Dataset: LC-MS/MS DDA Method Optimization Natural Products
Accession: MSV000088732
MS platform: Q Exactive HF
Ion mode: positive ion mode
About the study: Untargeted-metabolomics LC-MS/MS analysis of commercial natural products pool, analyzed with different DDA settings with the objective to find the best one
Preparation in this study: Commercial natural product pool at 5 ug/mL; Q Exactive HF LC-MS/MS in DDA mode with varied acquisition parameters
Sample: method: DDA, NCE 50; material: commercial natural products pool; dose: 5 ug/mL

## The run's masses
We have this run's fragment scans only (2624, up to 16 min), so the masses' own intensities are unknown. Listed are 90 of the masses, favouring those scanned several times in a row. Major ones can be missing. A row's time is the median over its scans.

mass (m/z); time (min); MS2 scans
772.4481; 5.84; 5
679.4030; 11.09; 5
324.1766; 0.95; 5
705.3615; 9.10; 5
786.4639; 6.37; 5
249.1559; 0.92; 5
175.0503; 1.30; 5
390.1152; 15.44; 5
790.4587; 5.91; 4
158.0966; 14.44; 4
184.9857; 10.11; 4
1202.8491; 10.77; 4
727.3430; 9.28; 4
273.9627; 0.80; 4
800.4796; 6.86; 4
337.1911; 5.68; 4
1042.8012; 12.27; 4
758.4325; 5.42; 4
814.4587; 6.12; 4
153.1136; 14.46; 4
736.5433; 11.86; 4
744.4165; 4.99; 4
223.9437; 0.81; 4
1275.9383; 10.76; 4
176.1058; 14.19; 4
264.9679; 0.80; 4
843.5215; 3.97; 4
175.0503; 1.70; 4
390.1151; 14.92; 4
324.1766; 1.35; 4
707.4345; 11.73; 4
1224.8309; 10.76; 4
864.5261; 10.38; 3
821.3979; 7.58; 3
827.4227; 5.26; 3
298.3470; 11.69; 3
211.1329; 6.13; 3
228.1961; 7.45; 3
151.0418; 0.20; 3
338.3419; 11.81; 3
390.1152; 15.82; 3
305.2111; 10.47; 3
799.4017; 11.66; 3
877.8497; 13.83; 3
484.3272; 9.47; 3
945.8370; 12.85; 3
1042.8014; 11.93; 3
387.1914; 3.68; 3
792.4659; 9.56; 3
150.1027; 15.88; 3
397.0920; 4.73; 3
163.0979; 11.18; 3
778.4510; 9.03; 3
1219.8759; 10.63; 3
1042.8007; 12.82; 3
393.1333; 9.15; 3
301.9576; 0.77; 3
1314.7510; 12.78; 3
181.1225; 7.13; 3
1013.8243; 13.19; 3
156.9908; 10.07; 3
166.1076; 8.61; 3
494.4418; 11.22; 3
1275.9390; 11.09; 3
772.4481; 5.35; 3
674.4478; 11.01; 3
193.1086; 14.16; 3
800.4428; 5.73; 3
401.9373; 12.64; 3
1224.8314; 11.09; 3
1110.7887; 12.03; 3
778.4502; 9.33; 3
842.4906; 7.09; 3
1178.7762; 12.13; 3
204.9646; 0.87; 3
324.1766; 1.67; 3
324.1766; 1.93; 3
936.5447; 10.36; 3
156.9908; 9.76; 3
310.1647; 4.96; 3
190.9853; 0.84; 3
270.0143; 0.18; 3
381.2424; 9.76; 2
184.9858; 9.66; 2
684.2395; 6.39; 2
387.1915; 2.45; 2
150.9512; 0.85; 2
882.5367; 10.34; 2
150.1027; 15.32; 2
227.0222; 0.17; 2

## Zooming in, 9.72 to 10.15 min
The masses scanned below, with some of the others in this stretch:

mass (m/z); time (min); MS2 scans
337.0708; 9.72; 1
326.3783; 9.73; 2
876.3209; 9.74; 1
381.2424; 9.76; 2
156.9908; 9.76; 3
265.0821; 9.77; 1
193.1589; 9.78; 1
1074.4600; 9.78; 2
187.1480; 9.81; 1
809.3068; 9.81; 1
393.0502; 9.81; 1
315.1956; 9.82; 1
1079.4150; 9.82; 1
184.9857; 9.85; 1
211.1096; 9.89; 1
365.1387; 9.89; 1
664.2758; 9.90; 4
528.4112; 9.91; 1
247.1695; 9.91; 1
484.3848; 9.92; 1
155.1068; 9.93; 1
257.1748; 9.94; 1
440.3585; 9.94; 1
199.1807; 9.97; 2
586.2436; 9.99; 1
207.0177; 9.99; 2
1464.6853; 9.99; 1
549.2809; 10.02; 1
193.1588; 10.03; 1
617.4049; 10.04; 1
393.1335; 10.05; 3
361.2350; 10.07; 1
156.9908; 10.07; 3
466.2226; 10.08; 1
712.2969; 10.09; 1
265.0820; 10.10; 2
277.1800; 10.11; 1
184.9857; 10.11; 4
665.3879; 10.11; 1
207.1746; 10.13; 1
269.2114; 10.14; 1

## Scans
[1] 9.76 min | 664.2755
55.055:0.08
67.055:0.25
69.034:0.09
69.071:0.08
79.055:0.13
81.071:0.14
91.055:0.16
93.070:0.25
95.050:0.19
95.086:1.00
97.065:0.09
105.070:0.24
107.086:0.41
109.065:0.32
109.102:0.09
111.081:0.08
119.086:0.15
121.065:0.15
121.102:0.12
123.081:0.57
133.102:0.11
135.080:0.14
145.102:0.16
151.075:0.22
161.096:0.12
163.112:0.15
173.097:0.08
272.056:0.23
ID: Ion formula C36H42NO11+; adduct and structure open.
Peaks:
55.055: C4H7+
67.055: C5H7+
69.034: C4H5O+
69.071: C5H9+
79.055: C6H7+
81.071: C6H9+
91.055: C7H7+
93.070: C7H9+
95.050: C6H7O+
95.086: C7H11+
97.065: C6H9O+
105.070: C8H9+
107.086: C8H11+
109.065: C7H9O+
109.102: C8H13+
111.081: C7H11O+
119.086: C9H11+
121.065: C8H9O+
121.102: C9H13+
123.081: C8H11O+
133.102: C10H13+
135.080: C9H11O+
145.102: C11H13+
151.075: C9H11O2+
161.096: C11H13O+
163.112: C11H15O+
173.097: C12H13O+
272.056: C14H10NO5+

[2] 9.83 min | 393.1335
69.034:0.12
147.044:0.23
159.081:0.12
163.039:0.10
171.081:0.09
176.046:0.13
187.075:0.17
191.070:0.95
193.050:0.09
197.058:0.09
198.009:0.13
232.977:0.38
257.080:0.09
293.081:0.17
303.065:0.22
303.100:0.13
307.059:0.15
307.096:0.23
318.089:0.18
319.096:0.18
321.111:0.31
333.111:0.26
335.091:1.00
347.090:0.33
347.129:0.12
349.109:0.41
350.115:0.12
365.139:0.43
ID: Ion formula C23H21O6+; adduct and structure open. Class: Isoflavonoids.
Peaks:
69.034: C4H5O+
147.044: C9H7O2+
159.081: C11H11O+
163.039: C9H7O3+
171.081: C12H11O+
176.046: C10H8O3+•
187.075: C12H11O2+
191.070: C11H11O3+
193.050: C10H9O4+
293.081: C18H13O4+
307.096: C19H15O4+ loss of C4H6O2
318.089: C20H14O4+•
335.091: C20H15O5+ loss of C3H6O
347.129: C22H19O4+ loss of CH2O2
349.109: C21H17O5+ loss of C2H4O
350.115: C21H18O5+•
365.139: C22H21O5+ loss of CO

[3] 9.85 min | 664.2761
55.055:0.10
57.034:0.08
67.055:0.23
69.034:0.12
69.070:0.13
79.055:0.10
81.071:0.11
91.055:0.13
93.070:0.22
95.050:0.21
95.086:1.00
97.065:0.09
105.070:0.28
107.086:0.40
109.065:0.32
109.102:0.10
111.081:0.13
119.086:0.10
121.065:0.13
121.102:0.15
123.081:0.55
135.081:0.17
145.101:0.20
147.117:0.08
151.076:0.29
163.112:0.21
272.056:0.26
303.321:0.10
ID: Ion formula C36H42NO11+; adduct and structure open.
Peaks:
55.055: C4H7+
57.034: C3H5O+
67.055: C5H7+
69.034: C4H5O+
69.070: C5H9+
79.055: C6H7+
81.071: C6H9+
91.055: C7H7+
93.070: C7H9+
95.050: C6H7O+
95.086: C7H11+
97.065: C6H9O+
105.070: C8H9+
107.086: C8H11+
109.065: C7H9O+
109.102: C8H13+
111.081: C7H11O+
119.086: C9H11+
121.065: C8H9O+
121.102: C9H13+
123.081: C8H11O+
135.081: C9H11O+
145.101: C11H13+
147.117: C11H15+
151.076: C9H11O2+
163.112: C11H15O+
272.056: C14H10NO5+

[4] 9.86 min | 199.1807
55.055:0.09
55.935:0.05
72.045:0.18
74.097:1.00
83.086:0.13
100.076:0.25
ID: Likely formula C11H22N2O ([M+H]+, ion C11H23N2O+). Class: Organic carbonic acids and derivatives.
Ranked candidates for C11H22N2O [M+H]+:
3-cyclohexyl-1,1-diethylurea, CCN(CC)C(=O)NC1CCCCC1 (20%)
something else (80%)
Peaks:
55.055: C4H7+
72.045: C3H6NO+
74.097: C4H12N+
83.086: C6H11+
100.076: C5H10NO+ loss of C6H13N

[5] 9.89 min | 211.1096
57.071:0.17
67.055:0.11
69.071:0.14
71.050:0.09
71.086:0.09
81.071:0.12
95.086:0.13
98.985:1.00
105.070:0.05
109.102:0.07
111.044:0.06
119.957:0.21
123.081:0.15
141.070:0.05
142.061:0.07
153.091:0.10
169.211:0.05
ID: Ion formula probably C8H20O4P+.
Peaks:
57.071: C4H9+
67.055: C5H7+
69.071: C5H9+
71.050: C4H7O+
71.086: C5H11+
81.071: C6H9+
95.086: C7H11+
98.985: H4O4P+
105.070: C8H9+
109.102: C8H13+
123.081: C8H11O+

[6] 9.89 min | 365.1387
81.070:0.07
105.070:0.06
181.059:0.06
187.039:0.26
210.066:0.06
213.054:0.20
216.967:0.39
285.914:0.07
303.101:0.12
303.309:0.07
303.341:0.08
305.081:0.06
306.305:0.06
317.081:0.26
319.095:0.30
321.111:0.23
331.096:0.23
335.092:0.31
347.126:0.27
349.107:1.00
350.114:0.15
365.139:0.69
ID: [M+H]+ of C22H20O5; a weak lead is COc1ccc(-c2coc3c4c(ccc3c2=O)OC(C)(C)C=C4)cc1OC or something close to it. Class: Isoflavonoids.
Ranked candidates for C22H20O5 [M+H]+:
COc1ccc(-c2coc3c4c(ccc3c2=O)OC(C)(C)C=C4)cc1OC (26%)
COc1ccc(-c2cc(=O)c3ccc4c(c3o2)C=CC(C)(C)O4)cc1OC (5%)
COc1cccc(-c2cc(=O)c3ccc4c(c3o2)C=CC(C)(C)O4)c1OC (4%)
something else (65%)
Peaks:
81.070: C6H9+
105.070: C8H9+
187.039: C11H7O3+
213.054: C13H9O3+
303.101: C20H15O3+ loss of C2H6O2
305.081: C19H13O4+ loss of C3H8O
317.081: C20H13O4+
331.096: C21H15O4+
335.092: C20H15O5+ loss of C2H6
349.107: C21H17O5+ loss of CH4
365.139: C22H21O5+ precursor

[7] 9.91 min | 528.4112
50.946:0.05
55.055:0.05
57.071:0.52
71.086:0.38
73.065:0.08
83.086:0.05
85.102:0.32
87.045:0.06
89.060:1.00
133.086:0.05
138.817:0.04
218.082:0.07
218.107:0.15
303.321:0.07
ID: [M+NH4]+ of C26H54O9; a weak lead is CCCCCCCCCCOCCOCCOCCOCCOCCOCCOCCOCCO or something close to it. Class: Organooxygen compounds.
Peaks:
55.055: C4H7+
57.071: C4H9+
71.086: C5H11+
73.065: C4H9O+
83.086: C6H11+
85.102: C6H13+
87.045: C4H7O2+
89.060: C4H9O2+
133.086: C6H13O3+

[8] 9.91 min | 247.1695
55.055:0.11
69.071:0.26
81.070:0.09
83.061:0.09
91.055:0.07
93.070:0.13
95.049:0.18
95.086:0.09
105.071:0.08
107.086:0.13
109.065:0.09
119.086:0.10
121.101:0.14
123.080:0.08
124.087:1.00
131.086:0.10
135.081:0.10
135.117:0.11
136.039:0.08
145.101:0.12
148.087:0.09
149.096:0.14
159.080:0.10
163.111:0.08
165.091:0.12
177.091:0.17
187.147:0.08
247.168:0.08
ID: Ion formula probably C16H23O2+.
Peaks:
55.055: C4H7+
69.071: C5H9+
81.070: C6H9+
91.055: C7H7+
93.070: C7H9+
95.049: C6H7O+
95.086: C7H11+
105.071: C8H9+
107.086: C8H11+
109.065: C7H9O+
119.086: C9H11+
121.101: C9H13+
123.080: C8H11O+
131.086: C10H11+
135.081: C9H11O+
135.117: C10H15+
145.101: C11H13+
149.096: C10H13O+ loss of C6H10O
159.080: C11H11O+ loss of C5H12O
165.091: C10H13O2+ loss of C6H10
177.091: C11H13O2+ loss of C5H10
247.168: C16H23O2+ precursor

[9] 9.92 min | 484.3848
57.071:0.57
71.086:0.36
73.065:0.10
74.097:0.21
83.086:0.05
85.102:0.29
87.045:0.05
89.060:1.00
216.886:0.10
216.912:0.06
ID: Ion formula C24H54NO8+; adduct and structure open. Class: Organooxygen compounds.
Peaks:
57.071: C4H9+
71.086: C5H11+
73.065: C4H9O+
83.086: C6H11+
85.102: C6H13+
87.045: C4H7O2+
89.060: C4H9O2+

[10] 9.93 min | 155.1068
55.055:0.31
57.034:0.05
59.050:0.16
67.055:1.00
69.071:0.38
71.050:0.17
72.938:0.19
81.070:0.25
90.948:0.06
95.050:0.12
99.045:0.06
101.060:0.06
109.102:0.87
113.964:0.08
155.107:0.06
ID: Likely formula C9H14O2 ([M+H]+, ion C9H15O2+).
Peaks:
55.055: C4H7+
57.034: C3H5O+ loss of C6H10O
59.050: C3H7O+ loss of C6H8O
67.055: C5H7+ loss of C4H8O2
69.071: C5H9+ loss of C4H6O2
71.050: C4H7O+ loss of C5H8O
81.070: C6H9+ loss of C3H6O2
95.050: C6H7O+ loss of C3H8O
99.045: C5H7O2+ loss of C4H8
101.060: C5H9O2+ loss of C4H6
109.102: C8H13+ loss of CH2O2
155.107: C9H15O2+ precursor

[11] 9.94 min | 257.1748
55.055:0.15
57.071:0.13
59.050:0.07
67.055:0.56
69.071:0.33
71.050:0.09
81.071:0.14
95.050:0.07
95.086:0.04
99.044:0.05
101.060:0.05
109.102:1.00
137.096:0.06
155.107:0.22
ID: Likely formula C14H24O4 ([M+H]+, ion C14H25O4+).
Peaks:
55.055: C4H7+
57.071: C4H9+
59.050: C3H7O+
67.055: C5H7+
69.071: C5H9+
71.050: C4H7O+
81.071: C6H9+
95.050: C6H7O+
95.086: C7H11+
99.044: C5H7O2+
101.060: C5H9O2+
109.102: C8H13+
137.096: C9H13O+
155.107: C9H15O2+

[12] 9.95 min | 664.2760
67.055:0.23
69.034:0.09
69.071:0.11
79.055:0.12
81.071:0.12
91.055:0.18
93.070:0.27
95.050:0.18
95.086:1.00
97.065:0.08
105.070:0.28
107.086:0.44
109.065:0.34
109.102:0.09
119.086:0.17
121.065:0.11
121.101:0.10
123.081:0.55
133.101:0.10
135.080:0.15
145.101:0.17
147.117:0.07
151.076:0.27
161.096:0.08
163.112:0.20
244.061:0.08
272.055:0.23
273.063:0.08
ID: Ion formula C36H42NO11+; adduct and structure open.
Peaks:
67.055: C5H7+
69.034: C4H5O+
69.071: C5H9+
79.055: C6H7+
81.071: C6H9+
91.055: C7H7+
93.070: C7H9+
95.050: C6H7O+
95.086: C7H11+
97.065: C6H9O+
105.070: C8H9+
107.086: C8H11+
109.065: C7H9O+
109.102: C8H13+
119.086: C9H11+
121.065: C8H9O+
121.101: C9H13+
123.081: C8H11O+
133.101: C10H13+
135.080: C9H11O+
145.101: C11H13+
147.117: C11H15+
151.076: C9H11O2+
161.096: C11H13O+
163.112: C11H15O+
244.061: C13H10NO4+
272.055: C14H10NO5+

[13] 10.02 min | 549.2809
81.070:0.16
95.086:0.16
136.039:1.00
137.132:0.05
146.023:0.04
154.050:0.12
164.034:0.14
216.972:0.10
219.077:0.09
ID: Tentative: Antimycin A (C28H40N2O9, [M+H]+), CCCCCCC1C(=O)OC(C)C(NC(=O)c2cccc(NC=O)c2O)C(=O)OC(C)C1OC(=O)CC(C)C, or a close isomer.
Peaks:
81.070: C6H9+
95.086: C7H11+
136.039: C7H6NO2+
137.132: C10H17+
154.050: C7H8NO3+
164.034: C8H6NO3+
219.077: C11H11N2O3+

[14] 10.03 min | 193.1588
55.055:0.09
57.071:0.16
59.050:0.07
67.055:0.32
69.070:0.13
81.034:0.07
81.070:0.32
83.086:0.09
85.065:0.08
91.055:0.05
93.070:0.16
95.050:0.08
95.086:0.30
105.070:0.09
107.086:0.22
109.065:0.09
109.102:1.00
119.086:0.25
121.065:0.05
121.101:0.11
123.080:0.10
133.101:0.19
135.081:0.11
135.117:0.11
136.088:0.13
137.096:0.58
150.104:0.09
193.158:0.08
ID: Likely formula C13H20O ([M+H]+, ion C13H21O+).
Ranked candidates for C13H20O [M+H]+:
beta-ionone, CC(=O)C=CC1=C(C)CCCC1(C)C (29%)
2-methyl-3-(2,6,6-trimethylcyclohex-2-en-1-yl)prop-2-enal, CC(C=O)=CC1C(C)=CCCC1(C)C (4%)
3a,6-dimethyl-6a-propan-2-yl-3,4-dihydro-1H-pentalen-2-one, CC1=CCC2(C)CC(=O)CC12C(C)C (4%)
CC(C)=C1CCC2(C)CC(=O)CC12C (3%)
something else (60%)
Peaks:
55.055: C4H7+
57.071: C4H9+
59.050: C3H7O+
67.055: C5H7+
69.070: C5H9+
81.034: C5H5O+
81.070: C6H9+
83.086: C6H11+
85.065: C5H9O+
91.055: C7H7+
93.070: C7H9+
95.050: C6H7O+ loss of C7H14
95.086: C7H11+ loss of C6H10O
105.070: C8H9+ loss of C5H12O
107.086: C8H11+ loss of C5H10O
109.065: C7H9O+ loss of C6H12
109.102: C8H13+ loss of C5H8O
119.086: C9H11+ loss of C4H10O
121.065: C8H9O+ loss of C5H12
121.101: C9H13+ loss of C4H8O
123.080: C8H11O+ loss of C5H10
133.101: C10H13+ loss of C3H8O
135.081: C9H11O+ loss of C4H10
135.117: C10H15+ loss of C3H6O
136.088: C9H12O+•
137.096: C9H13O+ loss of C4H8
193.158: C13H21O+ precursor

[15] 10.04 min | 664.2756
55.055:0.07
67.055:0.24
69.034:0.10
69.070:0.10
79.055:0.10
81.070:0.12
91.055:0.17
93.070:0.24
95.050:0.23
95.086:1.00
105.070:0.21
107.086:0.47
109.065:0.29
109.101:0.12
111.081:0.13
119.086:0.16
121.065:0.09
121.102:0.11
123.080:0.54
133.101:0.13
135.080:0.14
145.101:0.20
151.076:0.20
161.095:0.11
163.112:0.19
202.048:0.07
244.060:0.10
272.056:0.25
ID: Ion formula C36H42NO11+; adduct and structure open.
Peaks:
55.055: C4H7+
67.055: C5H7+
69.034: C4H5O+
69.070: C5H9+
79.055: C6H7+
81.070: C6H9+
91.055: C7H7+
93.070: C7H9+
95.050: C6H7O+
95.086: C7H11+
105.070: C8H9+
107.086: C8H11+
109.065: C7H9O+
109.101: C8H13+
111.081: C7H11O+
119.086: C9H11+
121.065: C8H9O+
121.102: C9H13+
123.080: C8H11O+
133.101: C10H13+
135.080: C9H11O+
145.101: C11H13+
151.076: C9H11O2+
163.112: C11H15O+
244.060: C13H10NO4+
272.056: C14H10NO5+

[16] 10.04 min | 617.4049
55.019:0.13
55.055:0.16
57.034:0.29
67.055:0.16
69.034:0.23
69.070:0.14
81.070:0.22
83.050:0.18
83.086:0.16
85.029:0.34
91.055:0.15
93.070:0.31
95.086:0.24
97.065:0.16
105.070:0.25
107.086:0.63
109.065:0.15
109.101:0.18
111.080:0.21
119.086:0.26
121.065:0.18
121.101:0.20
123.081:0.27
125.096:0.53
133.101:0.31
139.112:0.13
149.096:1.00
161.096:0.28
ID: Ion formula probably C36H57O8+.
Peaks:
55.019: C3H3O+
55.055: C4H7+
57.034: C3H5O+
67.055: C5H7+
69.034: C4H5O+
69.070: C5H9+
81.070: C6H9+
83.050: C5H7O+
83.086: C6H11+
85.029: C4H5O2+
91.055: C7H7+
93.070: C7H9+
95.086: C7H11+
97.065: C6H9O+
105.070: C8H9+
107.086: C8H11+
109.065: C7H9O+
109.101: C8H13+
111.080: C7H11O+
119.086: C9H11+
121.065: C8H9O+
121.101: C9H13+
123.081: C8H11O+
125.096: C8H13O+
133.101: C10H13+
139.112: C9H15O+
149.096: C10H13O+
161.096: C11H13O+

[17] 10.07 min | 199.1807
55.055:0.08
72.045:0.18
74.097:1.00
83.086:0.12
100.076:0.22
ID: Likely formula C11H22N2O ([M+H]+, ion C11H23N2O+).
Ranked candidates for C11H22N2O [M+H]+:
3-cyclohexyl-1,1-diethylurea, CCN(CC)C(=O)NC1CCCCC1 (20%)
something else (80%)
Peaks:
55.055: C4H7+
72.045: C3H6NO+
74.097: C4H12N+
83.086: C6H11+
100.076: C5H10NO+ loss of C6H13N

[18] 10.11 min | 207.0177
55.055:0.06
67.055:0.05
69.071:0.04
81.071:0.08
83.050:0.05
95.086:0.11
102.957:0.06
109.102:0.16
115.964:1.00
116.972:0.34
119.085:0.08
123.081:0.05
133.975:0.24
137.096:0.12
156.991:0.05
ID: Likely inorganic or metal-containing ion. This scan alone may not settle the call.

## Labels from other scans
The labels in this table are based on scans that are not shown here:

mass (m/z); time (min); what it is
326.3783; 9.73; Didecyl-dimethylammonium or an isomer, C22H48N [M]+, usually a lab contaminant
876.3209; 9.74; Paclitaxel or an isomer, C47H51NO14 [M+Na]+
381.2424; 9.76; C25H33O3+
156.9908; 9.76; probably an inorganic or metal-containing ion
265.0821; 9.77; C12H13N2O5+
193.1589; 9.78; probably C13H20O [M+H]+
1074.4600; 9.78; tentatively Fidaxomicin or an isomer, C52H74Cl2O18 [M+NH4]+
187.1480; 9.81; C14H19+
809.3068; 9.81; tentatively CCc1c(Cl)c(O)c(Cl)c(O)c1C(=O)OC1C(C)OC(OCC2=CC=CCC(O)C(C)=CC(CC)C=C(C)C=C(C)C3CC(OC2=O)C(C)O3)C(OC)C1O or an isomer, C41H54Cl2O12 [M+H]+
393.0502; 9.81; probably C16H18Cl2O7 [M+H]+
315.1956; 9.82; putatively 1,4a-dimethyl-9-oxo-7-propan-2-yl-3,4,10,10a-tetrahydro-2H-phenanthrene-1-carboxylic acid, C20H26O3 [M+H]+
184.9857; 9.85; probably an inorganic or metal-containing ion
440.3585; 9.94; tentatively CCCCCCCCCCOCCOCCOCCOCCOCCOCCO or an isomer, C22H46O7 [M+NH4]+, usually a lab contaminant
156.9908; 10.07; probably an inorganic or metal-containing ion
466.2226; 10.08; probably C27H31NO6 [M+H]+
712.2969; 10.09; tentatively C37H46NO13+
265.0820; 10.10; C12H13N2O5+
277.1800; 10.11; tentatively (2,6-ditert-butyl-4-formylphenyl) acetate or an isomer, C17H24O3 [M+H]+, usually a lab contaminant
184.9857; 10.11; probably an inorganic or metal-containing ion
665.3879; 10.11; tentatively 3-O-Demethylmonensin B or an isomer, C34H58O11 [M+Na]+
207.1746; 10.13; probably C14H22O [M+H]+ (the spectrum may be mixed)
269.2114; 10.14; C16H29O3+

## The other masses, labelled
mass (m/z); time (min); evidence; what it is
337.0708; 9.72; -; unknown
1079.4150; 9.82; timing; probably [M+Na]+ of the molecule that gives 1074.4600 (tentatively Fidaxomicin or an isomer)
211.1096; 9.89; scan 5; tentatively C8H20O4P+
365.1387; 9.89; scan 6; tentatively COc1ccc(-c2coc3c4c(ccc3c2=O)OC(C)(C)C=C4)cc1OC or an isomer, C22H20O5 [M+H]+
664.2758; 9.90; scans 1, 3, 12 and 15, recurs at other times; C36H42NO11+ (perhaps background, or a peak's tail)
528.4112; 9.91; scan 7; tentatively CCCCCCCCCCOCCOCCOCCOCCOCCOCCOCCOCCO or an isomer, C26H54O9 [M+NH4]+, usually a lab contaminant
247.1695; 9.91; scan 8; tentatively C16H23O2+
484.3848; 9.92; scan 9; C24H54NO8+
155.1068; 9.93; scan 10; probably C9H14O2 [M+H]+
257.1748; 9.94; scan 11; probably C14H24O4 [M+H]+
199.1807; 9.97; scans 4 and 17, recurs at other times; probably C11H22N2O [M+H]+ (perhaps background, or a peak's tail)
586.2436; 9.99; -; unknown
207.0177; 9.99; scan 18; probably an inorganic or metal-containing ion
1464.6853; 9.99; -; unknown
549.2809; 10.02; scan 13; tentatively Antimycin A or an isomer, C28H40N2O9 [M+H]+
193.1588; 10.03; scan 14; probably C13H20O [M+H]+
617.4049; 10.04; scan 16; tentatively C36H57O8+
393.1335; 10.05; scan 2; C23H21O6+
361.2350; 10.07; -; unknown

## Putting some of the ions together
- At 9.78 min, 2 masses probably come from one molecule, tentatively Fidaxomicin or an isomer (C52H74Cl2O18): 1074.4600 [M+NH4]+ and 1079.4150 [M+Na]+.